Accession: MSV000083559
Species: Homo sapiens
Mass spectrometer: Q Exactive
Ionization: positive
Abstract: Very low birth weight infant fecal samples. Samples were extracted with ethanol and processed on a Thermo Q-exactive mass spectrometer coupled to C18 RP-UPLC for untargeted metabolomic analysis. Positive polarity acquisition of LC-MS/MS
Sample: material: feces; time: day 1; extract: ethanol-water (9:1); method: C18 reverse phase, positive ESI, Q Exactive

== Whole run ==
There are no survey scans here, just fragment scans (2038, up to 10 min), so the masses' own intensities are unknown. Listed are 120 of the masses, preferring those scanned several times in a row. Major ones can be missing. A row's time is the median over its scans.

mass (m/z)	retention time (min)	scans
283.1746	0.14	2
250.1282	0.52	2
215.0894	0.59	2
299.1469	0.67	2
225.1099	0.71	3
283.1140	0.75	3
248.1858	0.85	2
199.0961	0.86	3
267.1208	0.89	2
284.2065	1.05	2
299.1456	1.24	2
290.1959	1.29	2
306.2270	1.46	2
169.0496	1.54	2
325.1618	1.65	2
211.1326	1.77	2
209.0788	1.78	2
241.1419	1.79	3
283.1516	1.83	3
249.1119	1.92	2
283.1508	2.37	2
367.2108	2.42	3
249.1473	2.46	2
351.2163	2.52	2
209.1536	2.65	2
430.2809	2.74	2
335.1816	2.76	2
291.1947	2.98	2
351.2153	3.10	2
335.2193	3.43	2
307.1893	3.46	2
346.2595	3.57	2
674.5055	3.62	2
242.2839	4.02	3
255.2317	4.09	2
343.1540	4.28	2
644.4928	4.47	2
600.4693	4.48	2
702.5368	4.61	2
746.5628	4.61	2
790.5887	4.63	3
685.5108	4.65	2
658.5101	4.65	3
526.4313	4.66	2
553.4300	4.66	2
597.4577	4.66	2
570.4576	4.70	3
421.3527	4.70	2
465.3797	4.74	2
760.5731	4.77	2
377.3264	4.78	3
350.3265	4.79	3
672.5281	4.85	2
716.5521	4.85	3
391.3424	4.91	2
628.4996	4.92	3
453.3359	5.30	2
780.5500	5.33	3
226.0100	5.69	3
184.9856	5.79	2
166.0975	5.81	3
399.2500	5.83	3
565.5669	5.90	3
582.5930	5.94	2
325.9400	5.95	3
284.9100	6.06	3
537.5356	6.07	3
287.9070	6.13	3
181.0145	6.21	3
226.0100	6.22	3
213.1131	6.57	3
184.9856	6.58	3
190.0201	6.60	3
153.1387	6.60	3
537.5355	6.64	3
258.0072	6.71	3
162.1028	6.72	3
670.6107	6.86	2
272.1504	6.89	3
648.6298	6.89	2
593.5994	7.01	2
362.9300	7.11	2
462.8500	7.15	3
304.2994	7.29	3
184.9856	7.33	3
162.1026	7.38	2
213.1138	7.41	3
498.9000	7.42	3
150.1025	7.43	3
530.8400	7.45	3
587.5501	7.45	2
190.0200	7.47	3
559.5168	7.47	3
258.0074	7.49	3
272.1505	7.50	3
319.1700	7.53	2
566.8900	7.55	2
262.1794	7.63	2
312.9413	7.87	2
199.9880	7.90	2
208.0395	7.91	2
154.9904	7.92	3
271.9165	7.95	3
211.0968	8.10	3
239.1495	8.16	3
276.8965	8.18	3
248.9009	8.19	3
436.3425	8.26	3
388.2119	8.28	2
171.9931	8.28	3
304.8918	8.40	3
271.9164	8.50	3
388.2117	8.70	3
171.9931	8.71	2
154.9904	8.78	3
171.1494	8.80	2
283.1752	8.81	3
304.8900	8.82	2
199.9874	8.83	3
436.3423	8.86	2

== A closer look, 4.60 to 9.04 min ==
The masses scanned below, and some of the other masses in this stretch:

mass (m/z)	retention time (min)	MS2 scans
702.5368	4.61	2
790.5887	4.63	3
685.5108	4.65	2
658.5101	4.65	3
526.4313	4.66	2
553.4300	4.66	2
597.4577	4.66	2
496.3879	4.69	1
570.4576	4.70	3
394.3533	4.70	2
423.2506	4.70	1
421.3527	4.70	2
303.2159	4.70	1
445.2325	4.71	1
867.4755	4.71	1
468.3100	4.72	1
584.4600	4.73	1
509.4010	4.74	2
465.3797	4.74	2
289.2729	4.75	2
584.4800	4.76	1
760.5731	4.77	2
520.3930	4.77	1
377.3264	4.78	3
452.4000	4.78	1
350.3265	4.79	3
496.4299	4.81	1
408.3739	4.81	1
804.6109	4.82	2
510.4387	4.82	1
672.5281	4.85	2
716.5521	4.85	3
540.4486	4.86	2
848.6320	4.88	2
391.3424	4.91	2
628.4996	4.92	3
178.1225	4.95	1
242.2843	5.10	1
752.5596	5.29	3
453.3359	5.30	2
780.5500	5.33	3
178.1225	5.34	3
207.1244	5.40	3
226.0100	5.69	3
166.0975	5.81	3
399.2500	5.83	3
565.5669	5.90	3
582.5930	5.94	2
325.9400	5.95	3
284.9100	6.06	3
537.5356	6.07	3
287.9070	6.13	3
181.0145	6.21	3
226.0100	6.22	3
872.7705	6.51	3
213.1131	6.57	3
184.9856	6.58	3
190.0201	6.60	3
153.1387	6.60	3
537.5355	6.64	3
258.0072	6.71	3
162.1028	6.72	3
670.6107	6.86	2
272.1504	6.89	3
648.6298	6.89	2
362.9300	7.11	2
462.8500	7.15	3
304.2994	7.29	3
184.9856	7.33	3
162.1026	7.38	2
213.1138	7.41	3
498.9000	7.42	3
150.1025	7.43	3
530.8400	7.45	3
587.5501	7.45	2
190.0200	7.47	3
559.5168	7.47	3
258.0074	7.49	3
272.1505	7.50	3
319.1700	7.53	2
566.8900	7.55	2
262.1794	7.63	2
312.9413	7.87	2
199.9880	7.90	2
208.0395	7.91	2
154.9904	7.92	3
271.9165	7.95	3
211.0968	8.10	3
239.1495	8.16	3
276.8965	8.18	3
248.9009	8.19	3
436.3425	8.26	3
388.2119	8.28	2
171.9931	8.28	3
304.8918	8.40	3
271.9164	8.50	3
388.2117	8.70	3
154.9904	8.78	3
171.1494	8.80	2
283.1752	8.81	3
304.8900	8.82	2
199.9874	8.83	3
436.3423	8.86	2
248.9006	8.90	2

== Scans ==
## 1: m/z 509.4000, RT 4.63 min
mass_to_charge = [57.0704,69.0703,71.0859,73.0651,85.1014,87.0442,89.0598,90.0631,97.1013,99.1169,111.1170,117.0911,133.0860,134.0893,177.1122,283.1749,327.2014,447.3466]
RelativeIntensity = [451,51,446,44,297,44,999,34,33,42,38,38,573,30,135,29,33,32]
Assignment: By mass alone: 89.0598 C4H9O2+, 85.1014 C6H13+, 71.0859 C5H11+, 69.0703 C5H9+, 57.0704 C4H9+. Possible markers: 89.0598 (polyethylene glycol unit). No formula scored well. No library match.

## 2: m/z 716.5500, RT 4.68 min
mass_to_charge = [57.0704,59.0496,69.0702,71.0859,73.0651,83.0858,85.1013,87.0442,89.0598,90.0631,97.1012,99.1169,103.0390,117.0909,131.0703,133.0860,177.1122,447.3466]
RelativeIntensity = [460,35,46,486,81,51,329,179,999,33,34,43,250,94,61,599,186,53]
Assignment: [M+NH4]+ of C36H74O12; a weak lead is CCCCCCCCCCCCCCOCCOCCOCCOCCOCCOCCOCCOCCOCCOCCOCCO or something close to it. Class: Organooxygen compounds.
Peaks: 57.0704 C4H9+; 69.0702 C5H9+; 71.0859 C5H11+; 73.0651 C4H9O+; 83.0858 C6H11+; 85.1013 C6H13+; 87.0442 C4H7O2+; 89.0598 C4H9O2+; 99.1169 C7H15+; 103.0390 C4H7O3+; 117.0909 C6H13O2+; 131.0703 C6H11O3+; 133.0860 C6H13O3+; 177.1122 C8H17O4+

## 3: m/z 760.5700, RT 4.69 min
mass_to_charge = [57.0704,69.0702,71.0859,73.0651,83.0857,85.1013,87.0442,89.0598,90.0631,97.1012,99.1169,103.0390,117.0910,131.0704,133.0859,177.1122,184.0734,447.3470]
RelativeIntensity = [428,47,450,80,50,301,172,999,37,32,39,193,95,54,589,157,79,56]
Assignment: By mass alone: 103.0390 C4H7O3+, 89.0598 C4H9O2+, 87.0442 C4H7O2+, 85.1013 C6H13+, 71.0859 C5H11+, 57.0704 C4H9+. Possible markers: 89.0598 (polyethylene glycol unit). No formula scored well. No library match.

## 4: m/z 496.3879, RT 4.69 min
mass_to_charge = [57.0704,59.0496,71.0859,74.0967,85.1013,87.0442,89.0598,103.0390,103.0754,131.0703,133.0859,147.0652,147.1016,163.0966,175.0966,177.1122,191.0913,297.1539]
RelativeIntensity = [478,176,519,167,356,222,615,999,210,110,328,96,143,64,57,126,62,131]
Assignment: Likely formula C25H50O8 ([M+NH4]+, ion C25H54NO8+). Class: Carboxylic acids and derivatives. This scan alone may not settle the call.
Chance of each structure for C25H50O8 [M+NH4]+: CCCCCCCCCCCCCOCCOCCOCCOCCOCCOCC(=O)O: 0.47; none of these: 0.53
Peaks: 57.0704 C4H9+; 59.0496 C3H7O+; 71.0859 C5H11+; 85.1013 C6H13+; 87.0442 C4H7O2+; 89.0598 C4H9O2+; 103.0390 C4H7O3+; 103.0754 C5H11O2+; 131.0703 C6H11O3+; 133.0859 C6H13O3+; 147.0652 C6H11O4+; 147.1016 C7H15O3+; 163.0966 C7H15O4+; 175.0966 C8H15O4+; 177.1122 C8H17O4+; 191.0913 C8H15O5+; 297.1539 C12H25O8+

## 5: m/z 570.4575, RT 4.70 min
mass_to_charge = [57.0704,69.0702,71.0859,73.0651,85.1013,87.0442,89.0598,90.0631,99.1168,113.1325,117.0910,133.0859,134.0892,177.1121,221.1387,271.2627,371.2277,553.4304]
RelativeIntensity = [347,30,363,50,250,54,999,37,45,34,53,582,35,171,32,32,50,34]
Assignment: [M+NH4]+ of C29H60O9; a weak lead is CCCCCCCCCCCCCOCCOCCOCCOCCOCCOCCOCCOCCO or something close to it. Class: Organooxygen compounds.
Chance of each structure for C29H60O9 [M+NH4]+: CCCCCCCCCCCCCOCCOCCOCCOCCOCCOCCOCCOCCO: 0.41; CC(C)CCCCCCCCCCOCCOCCOCCOCCOCCOCCOCCOCCO: 0.10; none of these: 0.49
Peaks: 57.0704 C4H9+; 71.0859 C5H11+; 73.0651 C4H9O+; 85.1013 C6H13+; 87.0442 C4H7O2+; 89.0598 C4H9O2+; 99.1168 C7H15+; 117.0910 C6H13O2+; 133.0859 C6H13O3+; 177.1121 C8H17O4+; 371.2277 C16H35O9+

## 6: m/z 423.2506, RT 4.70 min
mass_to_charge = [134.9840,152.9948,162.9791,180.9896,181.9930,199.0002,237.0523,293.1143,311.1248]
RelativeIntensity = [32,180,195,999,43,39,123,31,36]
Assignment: [M+H]+ of C20H39O7P; best candidate, uncertain: dibutyl 2-dibutoxyphosphorylbutanedioate, CCCCOC(=O)CC(C(=O)OCCCC)P(=O)(OCCCC)OCCCC. Class: Organic phosphonic acids and derivatives.
Chance of each structure for C20H39O7P [M+H]+: dibutyl 2-dibutoxyphosphorylbutanedioate, CCCCOC(=O)CC(C(=O)OCCCC)P(=O)(OCCCC)OCCCC: 0.63; none of these: 0.37
Peaks: 152.9948 C3H6O5P+; 162.9791 C4H4O5P+; 180.9896 C4H6O6P+; 237.0523 C8H14O6P+

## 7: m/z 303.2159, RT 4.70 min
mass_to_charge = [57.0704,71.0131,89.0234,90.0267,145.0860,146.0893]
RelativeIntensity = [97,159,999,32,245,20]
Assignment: [M+H]+ of C16H30O5; best candidate, uncertain: dibutyl 2-butoxybutanedioate, CCCCOC(=O)CC(OCCCC)C(=O)OCCCC.
Chance of each structure for C16H30O5 [M+H]+: dibutyl 2-butoxybutanedioate, CCCCOC(=O)CC(OCCCC)C(=O)OCCCC: 0.60; bis(2-methylpropyl) 2-(2-methylpropoxy)butanedioate, CC(C)COC(=O)CC(OCC(C)C)C(=O)OCC(C)C: 0.09; none of these: 0.31
Peaks: 57.0704 C4H9+; 71.0131 C3H3O2+; 89.0234 C3H5O3+; 145.0860 C7H13O3+

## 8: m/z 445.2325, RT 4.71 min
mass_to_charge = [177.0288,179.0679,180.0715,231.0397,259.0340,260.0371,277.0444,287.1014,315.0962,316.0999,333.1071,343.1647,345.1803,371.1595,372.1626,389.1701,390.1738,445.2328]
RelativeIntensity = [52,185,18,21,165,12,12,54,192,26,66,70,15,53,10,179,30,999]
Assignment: Comes out with scan 6, and the two masses fit one molecule, C20H39O7P, as [M+H]+ there and [M+Na]+ here. [M+Na]+ of C20H39O7P; best candidate, uncertain: dibutyl 2-dibutoxyphosphorylbutanedioate, CCCCOC(=O)CC(C(=O)OCCCC)P(=O)(OCCCC)OCCCC. Class: Organic phosphonic acids and derivatives.
Chance of each structure for C20H39O7P [M+Na]+: dibutyl 2-dibutoxyphosphorylbutanedioate, CCCCOC(=O)CC(C(=O)OCCCC)P(=O)(OCCCC)OCCCC: 0.54; CC(C)COC(=O)CC(C(=O)OCC(C)C)P(=O)(OCC(C)C)OCC(C)C (in silico): 0.06; none of these: 0.40
Peaks: 177.0288 C4H11NaO4P+; 179.0679 C8H12NaO3+; 231.0397 C7H13NaO5P+; 259.0340 C8H13NaO6P+; 277.0444 C8H15NaO7P+; 287.1014 C11H21NaO5P+; 315.0962 C12H21NaO6P+; 333.1071 C12H23NaO7P+; 343.1647 C15H29NaO5P+; 345.1803 C15H31NaO5P+; 371.1595 C16H29NaO6P+ (C4H10O lost); 389.1701 C16H31NaO7P+ (C4H8 lost); 445.2328 C20H39NaO7P+ precursor

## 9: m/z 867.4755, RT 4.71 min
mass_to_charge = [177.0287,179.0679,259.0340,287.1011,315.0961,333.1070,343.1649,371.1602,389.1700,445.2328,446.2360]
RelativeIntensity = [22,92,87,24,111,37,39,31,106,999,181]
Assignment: Elutes with scan 6, and the two masses fit one molecule, C20H39O7P, as [M+H]+ there and [2M+Na]+ here. That would make the ion C40H78NaO14P2+.
Peaks: 179.0679 C8H12NaO3+; 259.0340 C8H13NaO6P+; 315.0961 C12H21NaO6P+

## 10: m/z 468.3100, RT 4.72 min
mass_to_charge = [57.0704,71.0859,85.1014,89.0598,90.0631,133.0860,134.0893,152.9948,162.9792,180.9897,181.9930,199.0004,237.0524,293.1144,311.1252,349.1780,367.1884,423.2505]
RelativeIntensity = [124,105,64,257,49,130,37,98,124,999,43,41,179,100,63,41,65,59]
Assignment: Likely formula C22H43O7P ([M+NH4]+, ion C22H47NO7P+).
Peaks: 57.0704 C4H9+; 71.0859 C5H11+; 85.1014 C6H13+; 89.0598 C4H9O2+; 133.0860 C6H13O3+; 152.9948 C3H6O5P+; 162.9792 C4H4O5P+; 180.9897 C4H6O6P+; 199.0004 C4H8O7P+; 237.0524 C8H14O6P+; 311.1252 C12H24O7P+; 367.1884 C16H32O7P+; 423.2505 C20H40O7P+ (C2H7N lost)

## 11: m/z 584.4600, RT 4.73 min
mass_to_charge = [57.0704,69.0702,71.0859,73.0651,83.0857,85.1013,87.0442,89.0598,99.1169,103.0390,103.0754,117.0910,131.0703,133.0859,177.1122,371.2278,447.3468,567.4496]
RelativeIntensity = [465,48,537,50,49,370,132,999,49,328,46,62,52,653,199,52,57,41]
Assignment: By mass alone: 103.0390 C4H7O3+, 89.0598 C4H9O2+, 87.0442 C4H7O2+, 85.1013 C6H13+, 71.0859 C5H11+, 57.0704 C4H9+. Possible markers: 89.0598 (polyethylene glycol unit). No formula scored well. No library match.

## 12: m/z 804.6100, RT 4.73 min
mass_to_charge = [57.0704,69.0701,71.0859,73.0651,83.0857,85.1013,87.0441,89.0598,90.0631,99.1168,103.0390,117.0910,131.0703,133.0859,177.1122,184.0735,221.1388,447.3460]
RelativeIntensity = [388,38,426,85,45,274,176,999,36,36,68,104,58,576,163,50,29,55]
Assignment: [M+NH4]+ of C40H82O14; a weak lead is CCCCCCCCCCCCCCOCCOCCOCCOCCOCCOCCOCCOCCOCCOCCOCCOCCOCCO or something close to it. Class: Organooxygen compounds.
Peaks: 57.0704 C4H9+; 71.0859 C5H11+; 73.0651 C4H9O+; 83.0857 C6H11+; 85.1013 C6H13+; 87.0441 C4H7O2+; 89.0598 C4H9O2+; 103.0390 C4H7O3+; 117.0910 C6H13O2+; 131.0703 C6H11O3+; 133.0859 C6H13O3+; 177.1122 C8H17O4+

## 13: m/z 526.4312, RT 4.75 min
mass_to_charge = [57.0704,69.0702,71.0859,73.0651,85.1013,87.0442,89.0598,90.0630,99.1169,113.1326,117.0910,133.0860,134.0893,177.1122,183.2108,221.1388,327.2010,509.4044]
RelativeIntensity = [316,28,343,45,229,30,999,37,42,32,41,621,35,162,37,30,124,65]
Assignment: [M+NH4]+ of C27H56O8; a weak lead is CCCCCCCCCCCCCOCCOCCOCCOCCOCCOCCOCCO or something close to it. Class: Organooxygen compounds.
Peaks: 57.0704 C4H9+; 71.0859 C5H11+; 73.0651 C4H9O+; 85.1013 C6H13+; 99.1169 C7H15+; 117.0910 C6H13O2+; 327.2010 C14H31O8+; 509.4044 C27H57O8+ (NH3 lost)

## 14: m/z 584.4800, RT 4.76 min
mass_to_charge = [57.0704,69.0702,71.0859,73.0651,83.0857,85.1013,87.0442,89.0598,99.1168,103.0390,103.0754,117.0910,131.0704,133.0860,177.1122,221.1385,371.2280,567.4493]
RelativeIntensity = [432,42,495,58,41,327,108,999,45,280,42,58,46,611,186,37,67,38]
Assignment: By mass alone: 103.0390 C4H7O3+, 89.0598 C4H9O2+, 87.0442 C4H7O2+, 85.1013 C6H13+, 71.0859 C5H11+, 57.0704 C4H9+. Possible markers: 89.0598 (polyethylene glycol unit). No formula scored well. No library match.

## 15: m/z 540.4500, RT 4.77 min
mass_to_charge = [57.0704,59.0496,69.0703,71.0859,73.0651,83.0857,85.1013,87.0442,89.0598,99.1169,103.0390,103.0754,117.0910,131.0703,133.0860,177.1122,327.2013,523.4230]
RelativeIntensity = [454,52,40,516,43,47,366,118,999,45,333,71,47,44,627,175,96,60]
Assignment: Likely formula C28H58O8 ([M+NH4]+, ion C28H62NO8+). Class: Organooxygen compounds.
Chance of each structure for C28H58O8 [M+NH4]+: CCCCCCCCCCCCCCOCCOCCOCCOCCOCCOCCOCCO: 0.48; none of these: 0.52
Peaks: 57.0704 C4H9+; 59.0496 C3H7O+; 69.0703 C5H9+; 71.0859 C5H11+; 73.0651 C4H9O+; 83.0857 C6H11+; 85.1013 C6H13+; 87.0442 C4H7O2+; 99.1169 C7H15+; 103.0390 C4H7O3+; 103.0754 C5H11O2+; 117.0910 C6H13O2+; 131.0703 C6H11O3+; 327.2013 C14H31O8+; 523.4230 C28H59O8+ (NH3 lost)

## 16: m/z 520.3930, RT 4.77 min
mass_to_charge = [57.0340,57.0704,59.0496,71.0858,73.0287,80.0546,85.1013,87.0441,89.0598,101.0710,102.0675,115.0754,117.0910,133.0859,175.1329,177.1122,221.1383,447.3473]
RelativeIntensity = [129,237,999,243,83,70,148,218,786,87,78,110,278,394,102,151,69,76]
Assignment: By mass alone: 101.0710 C4H9N2O+, 89.0598 C4H9O2+, 87.0441 C4H7O2+, 85.1013 C6H13+, 73.0287 C3H5O2+, 71.0858 C5H11+, 59.0496 C3H7O+, 57.0704 C4H9+, 57.0340 C3H5O+. Possible markers: 89.0598 (polyethylene glycol unit). No formula scored well. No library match.

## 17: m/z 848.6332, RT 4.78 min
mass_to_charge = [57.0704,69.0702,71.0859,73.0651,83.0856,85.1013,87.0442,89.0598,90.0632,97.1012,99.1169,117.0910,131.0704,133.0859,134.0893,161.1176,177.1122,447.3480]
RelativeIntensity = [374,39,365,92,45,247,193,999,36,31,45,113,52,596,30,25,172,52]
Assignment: Likely formula C42H86O15 ([M+NH4]+, ion C42H90NO15+). Class: Organooxygen compounds.
Peaks: 57.0704 C4H9+; 71.0859 C5H11+; 73.0651 C4H9O+; 83.0856 C6H11+; 85.1013 C6H13+; 87.0442 C4H7O2+; 89.0598 C4H9O2+; 99.1169 C7H15+; 117.0910 C6H13O2+; 131.0704 C6H11O3+; 133.0859 C6H13O3+; 177.1122 C8H17O4+; 447.3480 C28H47O4+

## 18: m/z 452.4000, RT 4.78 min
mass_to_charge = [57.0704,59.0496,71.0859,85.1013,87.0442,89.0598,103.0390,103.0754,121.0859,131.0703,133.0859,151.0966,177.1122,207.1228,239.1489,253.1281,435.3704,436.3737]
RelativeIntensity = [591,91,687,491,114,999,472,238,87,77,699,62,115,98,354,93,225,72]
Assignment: By mass alone: 121.0859 C5H13O3+, 103.0390 C4H7O3+, 89.0598 C4H9O2+, 87.0442 C4H7O2+, 85.1013 C6H13+, 71.0859 C5H11+, 59.0496 C3H7O+, 57.0704 C4H9+. Possible markers: 89.0598 (polyethylene glycol unit). No formula scored well. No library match.

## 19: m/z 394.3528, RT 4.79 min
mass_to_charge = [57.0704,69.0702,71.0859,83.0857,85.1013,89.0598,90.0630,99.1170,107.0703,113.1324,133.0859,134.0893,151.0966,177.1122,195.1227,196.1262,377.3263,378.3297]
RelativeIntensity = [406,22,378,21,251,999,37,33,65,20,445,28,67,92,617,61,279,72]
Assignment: Likely formula C21H44O5 ([M+NH4]+, ion C21H48NO5+). Class: Organooxygen compounds.
Peaks: 57.0704 C4H9+; 71.0859 C5H11+; 85.1013 C6H13+; 107.0703 C4H11O3+; 151.0966 C6H15O4+; 195.1227 C8H19O5+; 377.3263 C21H45O5+ (NH3 lost)

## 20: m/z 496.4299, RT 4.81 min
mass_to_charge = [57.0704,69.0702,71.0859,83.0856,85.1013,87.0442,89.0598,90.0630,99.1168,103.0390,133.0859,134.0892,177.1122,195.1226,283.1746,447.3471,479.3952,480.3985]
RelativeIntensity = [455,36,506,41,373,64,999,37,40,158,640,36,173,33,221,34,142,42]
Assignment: By mass alone: 103.0390 C4H7O3+, 89.0598 C4H9O2+, 87.0442 C4H7O2+, 85.1013 C6H13+, 71.0859 C5H11+, 57.0704 C4H9+. Possible markers: 89.0598 (polyethylene glycol unit). No formula scored well. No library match.

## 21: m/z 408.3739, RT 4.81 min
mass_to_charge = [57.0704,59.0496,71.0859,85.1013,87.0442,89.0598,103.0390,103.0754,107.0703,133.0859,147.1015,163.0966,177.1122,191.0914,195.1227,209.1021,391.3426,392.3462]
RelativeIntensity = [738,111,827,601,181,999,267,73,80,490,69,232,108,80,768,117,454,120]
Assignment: By mass alone: 107.0703 C4H11O3+, 103.0390 C4H7O3+, 89.0598 C4H9O2+, 87.0442 C4H7O2+, 85.1013 C6H13+, 71.0859 C5H11+, 59.0496 C3H7O+, 57.0704 C4H9+. Possible markers: 89.0598 (polyethylene glycol unit). No formula scored well. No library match.

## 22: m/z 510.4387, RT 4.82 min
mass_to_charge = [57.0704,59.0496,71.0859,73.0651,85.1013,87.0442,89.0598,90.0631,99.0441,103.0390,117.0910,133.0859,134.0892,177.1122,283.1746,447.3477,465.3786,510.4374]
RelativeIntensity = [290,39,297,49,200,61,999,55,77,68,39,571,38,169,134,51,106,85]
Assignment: [M+NH4]+ of C27H56O7; a weak lead is CCCCCCCCCCCCCCCOCCOCCOCCOCCOCCOCCO or something close to it. Class: Organooxygen compounds.
Peaks: 57.0704 C4H9+; 71.0859 C5H11+; 73.0651 C4H9O+; 85.1013 C6H13+; 87.0442 C4H7O2+; 99.0441 C5H7O2+; 103.0390 C4H7O3+; 283.1746 C12H27O7+; 465.3786 C25H53O7+ (C2H7N lost); 510.4374 C27H60NO7+ precursor

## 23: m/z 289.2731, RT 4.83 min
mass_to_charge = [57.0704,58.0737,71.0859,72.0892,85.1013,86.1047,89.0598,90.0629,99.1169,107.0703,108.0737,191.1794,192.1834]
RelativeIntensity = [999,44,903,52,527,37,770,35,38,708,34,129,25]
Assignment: Likely formula C17H36O3 ([M+H]+, ion C17H37O3+). Class: Organooxygen compounds.
Chance of each structure for C17H36O3 [M+H]+: 2-(2-tridecoxyethoxy)ethanol, CCCCCCCCCCCCCOCCOCCO: 0.27; none of these: 0.73
Peaks: 57.0704 C4H9+; 71.0859 C5H11+; 85.1013 C6H13+; 107.0703 C4H11O3+; 191.1794 C14H23+

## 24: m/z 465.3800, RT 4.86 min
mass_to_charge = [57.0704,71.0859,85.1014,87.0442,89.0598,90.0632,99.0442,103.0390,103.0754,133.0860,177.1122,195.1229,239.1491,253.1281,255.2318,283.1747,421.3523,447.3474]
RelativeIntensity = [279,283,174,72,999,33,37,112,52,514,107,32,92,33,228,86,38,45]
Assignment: Likely formula C25H52O7 ([M+H]+, ion C25H53O7+). Class: Organooxygen compounds.
Peaks: 57.0704 C4H9+; 71.0859 C5H11+; 85.1014 C6H13+; 87.0442 C4H7O2+; 103.0390 C4H7O3+; 103.0754 C5H11O2+; 239.1491 C10H23O6+; 255.2318 C16H31O2+; 283.1747 C12H27O7+

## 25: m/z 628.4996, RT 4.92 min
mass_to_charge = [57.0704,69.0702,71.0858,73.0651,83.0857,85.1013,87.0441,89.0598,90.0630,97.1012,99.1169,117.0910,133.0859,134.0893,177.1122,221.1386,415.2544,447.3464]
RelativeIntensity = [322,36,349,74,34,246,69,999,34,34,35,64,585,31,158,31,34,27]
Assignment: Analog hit: Polidocanol | CCCCCCCCCCCCOCCOCCOCCOCCOCCOCCOCCOCCOCCO | [M+NH4]+ | delta +28.0313 | +C2H4. Ion C32H70NO10+, neutral C32H66O10. Suggests C2H4 more (chain two carbons longer, or two methyls).
Peaks: 57.0704 C4H9+; 69.0702 C5H9+; 71.0858 C5H11+; 73.0651 C4H9O+; 83.0857 C6H11+; 85.1013 C6H13+; 87.0441 C4H7O2+; 89.0598 C4H9O2+; 97.1012 C7H13+; 99.1169 C7H15+; 117.0910 C6H13O2+; 133.0859 C6H13O3+; 177.1122 C8H17O4+; 221.1386 C10H21O5+; 415.2544 C18H39O10+

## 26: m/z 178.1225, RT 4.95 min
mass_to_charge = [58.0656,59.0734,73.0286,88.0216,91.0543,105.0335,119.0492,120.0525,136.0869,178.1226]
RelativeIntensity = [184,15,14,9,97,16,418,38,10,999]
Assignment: Ion formula C11H16NO+; adduct and structure open. Class: Benzene and substituted derivatives.
Chance of each structure for C11H16NO [M]+: (3-formylphenyl)methyl-trimethylazanium, C[N+](C)(C)Cc1cccc(C=O)c1: 0.34; (2-formylphenyl)methyl-trimethylazanium, C[N+](C)(C)Cc1ccccc1C=O: 0.27; trimethyl(phenacyl)azanium, C[N+](C)(C)CC(=O)c1ccccc1: 0.16; (4-formylphenyl)methyl-trimethylazanium, C[N+](C)(C)Cc1ccc(C=O)cc1: 0.04; none of these: 0.19
Peaks: 58.0656 C3H8N+; 91.0543 C7H7+ (C4H9NO lost); 119.0492 C8H7O+ (C3H9N lost); 178.1226 C11H16NO+ precursor

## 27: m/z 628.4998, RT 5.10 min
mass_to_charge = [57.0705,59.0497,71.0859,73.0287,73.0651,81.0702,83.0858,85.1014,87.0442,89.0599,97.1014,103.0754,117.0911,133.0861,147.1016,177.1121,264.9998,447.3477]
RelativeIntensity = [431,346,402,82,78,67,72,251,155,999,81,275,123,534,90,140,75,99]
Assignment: Level 3: related to the [M+NH4]+ ion of Polidocanol, CCCCCCCCCCCCOCCOCCOCCOCCOCCOCCOCCOCCOCCO, with +C2H4 (+28.0313 Da). Likely C32H66O10, observed as [M+NH4]+. The formula is firmer than the structure.
Peaks: 57.0705 C4H9+; 71.0859 C5H11+; 73.0651 C4H9O+; 83.0858 C6H11+; 85.1014 C6H13+; 87.0442 C4H7O2+; 89.0599 C4H9O2+; 97.1014 C7H13+; 117.0911 C6H13O2+; 133.0861 C6H13O3+; 177.1121 C8H17O4+

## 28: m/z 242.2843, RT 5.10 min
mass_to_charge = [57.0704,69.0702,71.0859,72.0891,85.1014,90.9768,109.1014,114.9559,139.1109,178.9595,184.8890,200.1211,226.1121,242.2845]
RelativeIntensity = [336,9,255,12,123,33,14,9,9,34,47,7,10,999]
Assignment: Ion formula C16H36N+; adduct and structure open. Class: Organonitrogen compounds.
Peaks: 57.0704 C4H9+; 71.0859 C5H11+; 85.1014 C6H13+; 242.2845 C16H36N+ precursor

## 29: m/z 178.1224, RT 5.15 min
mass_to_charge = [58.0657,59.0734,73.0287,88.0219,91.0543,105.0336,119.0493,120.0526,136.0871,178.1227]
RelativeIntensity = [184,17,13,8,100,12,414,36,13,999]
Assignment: Ion formula C11H16NO+; adduct and structure open. Class: Benzene and substituted derivatives.
Chance of each structure for C11H16NO [M]+: (3-formylphenyl)methyl-trimethylazanium, C[N+](C)(C)Cc1cccc(C=O)c1: 0.34; (2-formylphenyl)methyl-trimethylazanium, C[N+](C)(C)Cc1ccccc1C=O: 0.27; trimethyl(phenacyl)azanium, C[N+](C)(C)CC(=O)c1ccccc1: 0.16; (4-formylphenyl)methyl-trimethylazanium, C[N+](C)(C)Cc1ccc(C=O)cc1: 0.04; none of these: 0.19
Peaks: 58.0657 C3H8N+; 91.0543 C7H7+ (C4H9NO lost); 119.0493 C8H7O+ (C3H9N lost); 178.1227 C11H16NO+ precursor

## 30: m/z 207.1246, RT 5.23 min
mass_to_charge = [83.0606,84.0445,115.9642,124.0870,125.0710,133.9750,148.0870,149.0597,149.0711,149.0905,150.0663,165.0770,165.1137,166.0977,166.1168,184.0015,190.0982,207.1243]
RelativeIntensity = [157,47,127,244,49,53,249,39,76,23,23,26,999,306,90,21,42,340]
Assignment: Ion formula C10H15N4O+; adduct and structure open.
Peaks: 83.0606 C4H7N2+; 84.0445 C4H6NO+; 124.0870 C6H10N3+ (C4H5NO lost); 125.0710 C6H9N2O+ (C4H6N2 lost); 148.0870 C8H10N3+ (C2H5NO lost); 149.0711 C8H9N2O+ (C2H6N2 lost); 165.1137 C8H13N4+ (C2H2O lost); 166.0977 C8H12N3O+ (C2H3N lost); 190.0982 C10H12N3O+ (NH3 lost); 207.1243 C10H15N4O+ precursor

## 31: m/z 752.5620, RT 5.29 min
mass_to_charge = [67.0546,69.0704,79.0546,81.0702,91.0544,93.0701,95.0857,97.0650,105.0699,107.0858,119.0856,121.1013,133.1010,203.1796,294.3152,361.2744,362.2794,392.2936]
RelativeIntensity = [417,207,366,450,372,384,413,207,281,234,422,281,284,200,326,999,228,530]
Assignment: Tentative: PE O-38:5 (C43H78NO7P, [M+H]+). (ether phosphatidylethanolamine).
Peaks: 91.0544 C7H7+; 93.0701 C7H9+; 95.0857 C7H11+; 97.0650 C6H9O+; 105.0699 C8H9+; 107.0858 C8H11+; 119.0856 C9H11+; 121.1013 C9H13+; 133.1010 C10H13+; 203.1796 C15H23+; 294.3152 C20H40N+; 361.2744 C23H37O3+

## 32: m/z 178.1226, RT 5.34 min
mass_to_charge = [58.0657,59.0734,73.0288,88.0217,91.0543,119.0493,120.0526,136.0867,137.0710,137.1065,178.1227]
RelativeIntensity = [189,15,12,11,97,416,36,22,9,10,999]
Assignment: Ion formula C11H16NO+; adduct and structure open. Class: Benzene and substituted derivatives.
Chance of each structure for C11H16NO [M]+: (3-formylphenyl)methyl-trimethylazanium, C[N+](C)(C)Cc1cccc(C=O)c1: 0.34; (2-formylphenyl)methyl-trimethylazanium, C[N+](C)(C)Cc1ccccc1C=O: 0.27; trimethyl(phenacyl)azanium, C[N+](C)(C)CC(=O)c1ccccc1: 0.16; (4-formylphenyl)methyl-trimethylazanium, C[N+](C)(C)Cc1ccc(C=O)cc1: 0.04; none of these: 0.19
Peaks: 58.0657 C3H8N+; 91.0543 C7H7+ (C4H9NO lost); 119.0493 C8H7O+ (C3H9N lost); 178.1227 C11H16NO+ precursor

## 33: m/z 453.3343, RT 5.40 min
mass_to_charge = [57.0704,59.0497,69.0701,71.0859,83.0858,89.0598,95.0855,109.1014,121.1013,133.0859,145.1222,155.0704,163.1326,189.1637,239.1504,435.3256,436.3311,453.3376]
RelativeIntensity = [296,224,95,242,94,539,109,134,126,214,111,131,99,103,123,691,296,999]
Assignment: Ion formula C30H45O3+; adduct and structure open.
Peaks: 57.0704 C4H9+; 59.0497 C3H7O+; 69.0701 C5H9+; 71.0859 C5H11+; 83.0858 C6H11+; 95.0855 C7H11+; 109.1014 C8H13+; 121.1013 C9H13+; 145.1222 C8H17O2+; 155.0704 C8H11O3+; 163.1326 C8H19O3+; 189.1637 C14H21+; 435.3256 C30H43O2+ (H2O lost); 453.3376 C30H45O3+ precursor

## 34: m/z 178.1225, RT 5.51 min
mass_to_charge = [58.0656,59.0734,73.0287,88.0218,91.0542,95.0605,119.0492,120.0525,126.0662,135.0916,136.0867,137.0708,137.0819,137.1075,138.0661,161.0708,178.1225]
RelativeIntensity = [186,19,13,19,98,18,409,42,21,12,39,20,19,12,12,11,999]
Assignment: Ion formula C11H16NO+; adduct and structure open.
Chance of each structure for C11H16NO [M]+: (2-formylphenyl)methyl-trimethylazanium, C[N+](C)(C)Cc1ccccc1C=O: 0.08; (3-formylphenyl)methyl-trimethylazanium, C[N+](C)(C)Cc1cccc(C=O)c1: 0.05; none of these: 0.87
Peaks: 58.0656 C3H8N+; 91.0542 C7H7+ (C4H9NO lost); 119.0492 C8H7O+ (C3H9N lost); 178.1225 C11H16NO+ precursor

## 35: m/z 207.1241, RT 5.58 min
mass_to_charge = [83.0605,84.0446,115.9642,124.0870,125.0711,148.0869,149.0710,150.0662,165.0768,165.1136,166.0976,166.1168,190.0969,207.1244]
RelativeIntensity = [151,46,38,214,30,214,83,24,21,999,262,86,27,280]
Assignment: Likely formula C10H14N4O ([M+H]+, ion C10H15N4O+).
Peaks: 83.0605 C4H7N2+; 84.0446 C4H6NO+; 124.0870 C6H10N3+ (C4H5NO lost); 148.0869 C8H10N3+ (C2H5NO lost); 149.0710 C8H9N2O+ (C2H6N2 lost); 165.1136 C8H13N4+ (C2H2O lost); 166.0976 C8H12N3O+ (C2H3N lost); 207.1244 C10H15N4O+ precursor

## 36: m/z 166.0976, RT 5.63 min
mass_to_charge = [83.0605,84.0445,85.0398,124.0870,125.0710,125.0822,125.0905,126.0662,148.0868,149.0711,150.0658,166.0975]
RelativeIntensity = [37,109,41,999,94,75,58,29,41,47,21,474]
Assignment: Ion formula C8H12N3O+; adduct and structure open.
Peaks: 84.0445 C4H6NO+ (C4H6N2 lost); 85.0398 C3H5N2O+ (C5H7N lost); 124.0870 C6H10N3+ (C2H2O lost); 125.0710 C6H9N2O+ (C2H3N lost); 148.0868 C8H10N3+ (H2O lost); 149.0711 C8H9N2O+ (NH3 lost); 166.0975 C8H12N3O+ precursor

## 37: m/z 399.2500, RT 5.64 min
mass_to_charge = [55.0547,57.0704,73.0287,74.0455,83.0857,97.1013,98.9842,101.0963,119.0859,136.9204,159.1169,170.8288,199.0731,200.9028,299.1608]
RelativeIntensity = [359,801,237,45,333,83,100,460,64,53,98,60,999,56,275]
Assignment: Tri(butoxyethyl)phosphate, CCCCOCCOP(=O)(OCCOCCCC)OCCOCCCC; C18H39O7P, [M+H]+. No standard was run. Class: Organic phosphoric acids and derivatives.
Chance of each structure for C18H39O7P [M+H]+: Tri(butoxyethyl)phosphate, CCCCOCCOP(=O)(OCCOCCCC)OCCOCCCC: 0.94; none of these: 0.06
Peaks: 55.0547 C4H7+; 57.0704 C4H9+; 73.0287 C3H5O2+; 83.0857 C6H11+; 97.1013 C7H13+; 98.9842 H4O4P+; 101.0963 C6H13O+; 119.0859 C9H11+; 159.1169 C12H15+; 199.0731 C6H16O5P+; 299.1608 C12H28O6P+

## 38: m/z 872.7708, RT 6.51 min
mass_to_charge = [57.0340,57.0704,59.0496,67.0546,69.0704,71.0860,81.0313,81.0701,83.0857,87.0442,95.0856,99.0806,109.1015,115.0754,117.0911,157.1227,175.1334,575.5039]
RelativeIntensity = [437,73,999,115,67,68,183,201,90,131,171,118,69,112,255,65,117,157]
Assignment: Best ion formula, uncertain: C55H102NO6+.
Peaks: 57.0340 C3H5O+; 57.0704 C4H9+; 59.0496 C3H7O+; 67.0546 C5H7+; 69.0704 C5H9+; 71.0860 C5H11+; 81.0701 C6H9+; 83.0857 C6H11+; 87.0442 C4H7O2+; 95.0856 C7H11+; 99.0806 C6H11O+; 109.1015 C8H13+; 115.0754 C6H11O2+; 117.0911 C6H13O2+; 157.1227 C9H17O2+; 175.1334 C9H19O3+; 575.5039 C37H67O4+

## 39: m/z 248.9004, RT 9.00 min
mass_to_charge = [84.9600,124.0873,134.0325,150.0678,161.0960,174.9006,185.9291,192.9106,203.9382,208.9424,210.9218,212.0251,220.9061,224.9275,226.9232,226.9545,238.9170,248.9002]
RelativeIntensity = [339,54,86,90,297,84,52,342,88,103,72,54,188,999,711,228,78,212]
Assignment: Likely inorganic or metal-containing ion.

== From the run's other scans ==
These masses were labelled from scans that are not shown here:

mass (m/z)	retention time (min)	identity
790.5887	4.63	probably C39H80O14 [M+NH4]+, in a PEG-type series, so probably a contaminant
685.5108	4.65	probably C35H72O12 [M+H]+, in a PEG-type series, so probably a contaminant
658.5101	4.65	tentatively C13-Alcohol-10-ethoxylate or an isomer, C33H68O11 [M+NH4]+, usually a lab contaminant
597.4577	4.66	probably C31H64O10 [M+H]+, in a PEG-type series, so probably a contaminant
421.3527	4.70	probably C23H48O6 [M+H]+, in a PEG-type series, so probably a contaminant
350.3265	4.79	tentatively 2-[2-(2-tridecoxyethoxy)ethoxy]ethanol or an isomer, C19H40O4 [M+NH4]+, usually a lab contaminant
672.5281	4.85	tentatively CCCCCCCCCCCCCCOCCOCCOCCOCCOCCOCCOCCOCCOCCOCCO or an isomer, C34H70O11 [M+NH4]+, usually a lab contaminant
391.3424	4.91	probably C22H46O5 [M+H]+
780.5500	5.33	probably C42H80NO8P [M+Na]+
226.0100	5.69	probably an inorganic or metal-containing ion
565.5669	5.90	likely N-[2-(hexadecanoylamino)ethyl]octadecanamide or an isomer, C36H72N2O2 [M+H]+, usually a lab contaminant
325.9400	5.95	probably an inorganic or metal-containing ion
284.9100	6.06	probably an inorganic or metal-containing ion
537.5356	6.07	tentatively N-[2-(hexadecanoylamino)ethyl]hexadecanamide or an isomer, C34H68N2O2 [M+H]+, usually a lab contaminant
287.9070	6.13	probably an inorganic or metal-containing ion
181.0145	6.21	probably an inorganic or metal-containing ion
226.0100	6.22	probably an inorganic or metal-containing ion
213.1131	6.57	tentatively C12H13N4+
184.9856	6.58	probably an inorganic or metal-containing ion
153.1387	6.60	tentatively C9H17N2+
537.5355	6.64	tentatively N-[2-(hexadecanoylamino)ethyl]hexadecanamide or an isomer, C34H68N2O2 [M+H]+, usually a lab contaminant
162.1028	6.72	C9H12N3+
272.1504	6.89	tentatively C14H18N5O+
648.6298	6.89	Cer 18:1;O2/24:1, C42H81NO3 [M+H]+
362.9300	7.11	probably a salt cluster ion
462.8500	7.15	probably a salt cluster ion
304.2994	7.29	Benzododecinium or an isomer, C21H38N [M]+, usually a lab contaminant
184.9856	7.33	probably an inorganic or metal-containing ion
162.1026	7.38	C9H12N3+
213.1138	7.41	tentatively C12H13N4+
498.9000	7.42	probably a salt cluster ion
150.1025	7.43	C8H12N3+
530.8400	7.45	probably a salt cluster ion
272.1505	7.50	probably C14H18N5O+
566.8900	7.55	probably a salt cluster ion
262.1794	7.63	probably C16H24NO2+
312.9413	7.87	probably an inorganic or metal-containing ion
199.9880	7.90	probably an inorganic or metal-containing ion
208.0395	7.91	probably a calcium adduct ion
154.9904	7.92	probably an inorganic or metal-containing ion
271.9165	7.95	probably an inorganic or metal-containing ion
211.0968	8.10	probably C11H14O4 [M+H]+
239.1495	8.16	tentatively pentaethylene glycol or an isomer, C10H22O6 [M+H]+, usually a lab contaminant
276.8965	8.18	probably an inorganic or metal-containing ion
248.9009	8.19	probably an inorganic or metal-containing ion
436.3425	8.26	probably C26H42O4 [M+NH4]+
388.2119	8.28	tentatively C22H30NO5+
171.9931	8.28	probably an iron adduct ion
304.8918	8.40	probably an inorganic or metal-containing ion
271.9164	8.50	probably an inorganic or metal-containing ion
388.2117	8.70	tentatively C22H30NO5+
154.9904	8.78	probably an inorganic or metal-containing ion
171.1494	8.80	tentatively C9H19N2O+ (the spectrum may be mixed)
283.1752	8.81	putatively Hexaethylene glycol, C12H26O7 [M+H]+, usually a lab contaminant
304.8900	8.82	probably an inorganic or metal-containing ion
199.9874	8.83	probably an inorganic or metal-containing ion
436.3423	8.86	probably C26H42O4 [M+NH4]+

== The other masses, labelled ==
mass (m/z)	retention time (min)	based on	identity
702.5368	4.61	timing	probably [M+NH4]+ of the molecule that gives 685.5108 (C35H72O12), in a PEG-type series, so probably a contaminant
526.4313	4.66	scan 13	tentatively CCCCCCCCCCCCCOCCOCCOCCOCCOCCOCCOCCO or an isomer, C27H56O8 [M+NH4]+, usually a lab contaminant
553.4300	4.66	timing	probably [M+H]+ of the molecule that gives 570.4576 (tentatively CCCCCCCCCCCCCOCCOCCOCCOCCOCCOCCOCCOCCO or an isomer), usually a lab contaminant
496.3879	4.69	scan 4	probably C25H50O8 [M+NH4]+
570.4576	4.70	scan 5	tentatively CCCCCCCCCCCCCOCCOCCOCCOCCOCCOCCOCCOCCO or an isomer, C29H60O9 [M+NH4]+, usually a lab contaminant
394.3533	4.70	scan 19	probably C21H44O5 [M+NH4]+, in a PEG-type series, so probably a contaminant
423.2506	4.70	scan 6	tentatively dibutyl 2-dibutoxyphosphorylbutanedioate, C20H39O7P [M+H]+, usually a lab contaminant
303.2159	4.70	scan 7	tentatively dibutyl 2-butoxybutanedioate, C16H30O5 [M+H]+, usually a lab contaminant
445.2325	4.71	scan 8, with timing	probably [M+Na]+ of the molecule that gives 423.2506 (tentatively dibutyl 2-dibutoxyphosphorylbutanedioate), usually a lab contaminant
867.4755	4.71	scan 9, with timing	probably [2M+Na]+ of the molecule that gives 423.2506 (tentatively dibutyl 2-dibutoxyphosphorylbutanedioate), usually a lab contaminant
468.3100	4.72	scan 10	probably C22H43O7P [M+NH4]+
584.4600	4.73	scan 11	no label
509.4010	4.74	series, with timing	probably [M+H]+ of the molecule that gives 526.4313 (tentatively CCCCCCCCCCCCCOCCOCCOCCOCCOCCOCCOCCO or an isomer), usually a lab contaminant
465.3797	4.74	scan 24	probably C25H52O7 [M+H]+, in a PEG-type series, so probably a contaminant
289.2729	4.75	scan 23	probably C17H36O3 [M+H]+, in a PEG-type series, so probably a contaminant
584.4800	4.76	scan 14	no label
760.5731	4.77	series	likely an ethoxylated polymer, in a series with steps of C2H4O
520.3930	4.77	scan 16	no label
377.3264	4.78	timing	probably [M+H]+ of the molecule that gives 394.3533 (C21H44O5), in a PEG-type series, so probably a contaminant
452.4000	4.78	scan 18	no label
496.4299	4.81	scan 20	no label
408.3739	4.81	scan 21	no label
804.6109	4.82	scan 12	tentatively CCCCCCCCCCCCCCOCCOCCOCCOCCOCCOCCOCCOCCOCCOCCOCCOCCOCCO or an isomer, C40H82O14 [M+NH4]+, usually a lab contaminant
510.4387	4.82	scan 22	tentatively CCCCCCCCCCCCCCCOCCOCCOCCOCCOCCOCCO or an isomer, C27H56O7 [M+NH4]+, usually a lab contaminant
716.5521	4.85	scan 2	tentatively CCCCCCCCCCCCCCOCCOCCOCCOCCOCCOCCOCCOCCOCCOCCOCCO or an isomer, C36H74O12 [M+NH4]+, usually a lab contaminant
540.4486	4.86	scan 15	probably C28H58O8 [M+NH4]+, in a PEG-type series, so probably a contaminant
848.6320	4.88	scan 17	probably C42H86O15 [M+NH4]+
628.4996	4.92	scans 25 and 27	probably C32H66O10 [M+NH4]+, in a PEG-type series, so probably a contaminant
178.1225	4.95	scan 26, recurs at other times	C11H16NO+ (perhaps background, or a peak's tail)
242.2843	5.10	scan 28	C16H36N+
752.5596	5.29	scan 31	tentatively PE O-38:5 or an isomer, C43H78NO7P [M+H]+
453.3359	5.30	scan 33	C30H45O3+
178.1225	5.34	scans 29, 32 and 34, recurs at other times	C11H16NO+ (perhaps background, or a peak's tail)
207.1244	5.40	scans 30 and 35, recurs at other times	probably C10H14N4O [M+H]+ (perhaps background, or a peak's tail)
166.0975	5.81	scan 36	C8H12N3O+
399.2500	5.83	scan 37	Tri(butoxyethyl)phosphate, C18H39O7P [M+H]+, usually a lab contaminant
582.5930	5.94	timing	probably [M+NH4]+ of the molecule that gives 565.5669 (likely N-[2-(hexadecanoylamino)ethyl]octadecanamide or an isomer), usually a lab contaminant
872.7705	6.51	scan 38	tentatively C55H102NO6+
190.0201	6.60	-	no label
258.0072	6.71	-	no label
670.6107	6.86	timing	probably [M+Na]+ of the molecule that gives 648.6298 (Cer 18:1;O2/24:1)
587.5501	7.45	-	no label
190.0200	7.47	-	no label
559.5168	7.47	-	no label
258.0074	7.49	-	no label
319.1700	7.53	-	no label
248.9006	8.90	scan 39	probably an inorganic or metal-containing ion

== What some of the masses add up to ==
- At 4.65 min, 2 masses probably come from one molecule, C35H72O12, in a PEG-type series, so probably a contaminant: 685.5108 [M+H]+ and 702.5368 [M+NH4]+.
- At 4.66 min, 2 masses probably come from one molecule, tentatively CCCCCCCCCCCCCOCCOCCOCCOCCOCCOCCOCCO or an isomer (C27H56O8), usually a lab contaminant: 526.4313 [M+NH4]+ and 509.4010 [M+H]+.
- At 4.70 min, 2 masses probably come from one molecule, tentatively CCCCCCCCCCCCCOCCOCCOCCOCCOCCOCCOCCOCCO or an isomer (C29H60O9), usually a lab contaminant: 570.4576 [M+NH4]+ and 553.4300 [M+H]+.
- At 4.70 min, 2 masses probably come from one molecule, C21H44O5, in a PEG-type series, so probably a contaminant: 394.3533 [M+NH4]+ and 377.3264 [M+H]+.
- At 4.70 min, 3 masses probably come from one molecule, tentatively dibutyl 2-dibutoxyphosphorylbutanedioate (C20H39O7P), usually a lab contaminant: 423.2506 [M+H]+, 445.2325 [M+Na]+ and 867.4755 [2M+Na]+.
- At 5.90 min, 2 masses probably come from one molecule, likely N-[2-(hexadecanoylamino)ethyl]octadecanamide or an isomer (C36H72N2O2), usually a lab contaminant: 565.5669 [M+H]+ and 582.5930 [M+NH4]+.
- At 6.89 min, 2 masses probably come from one molecule, Cer 18:1;O2/24:1 (C42H81NO3): 648.6298 [M+H]+ and 670.6107 [M+Na]+.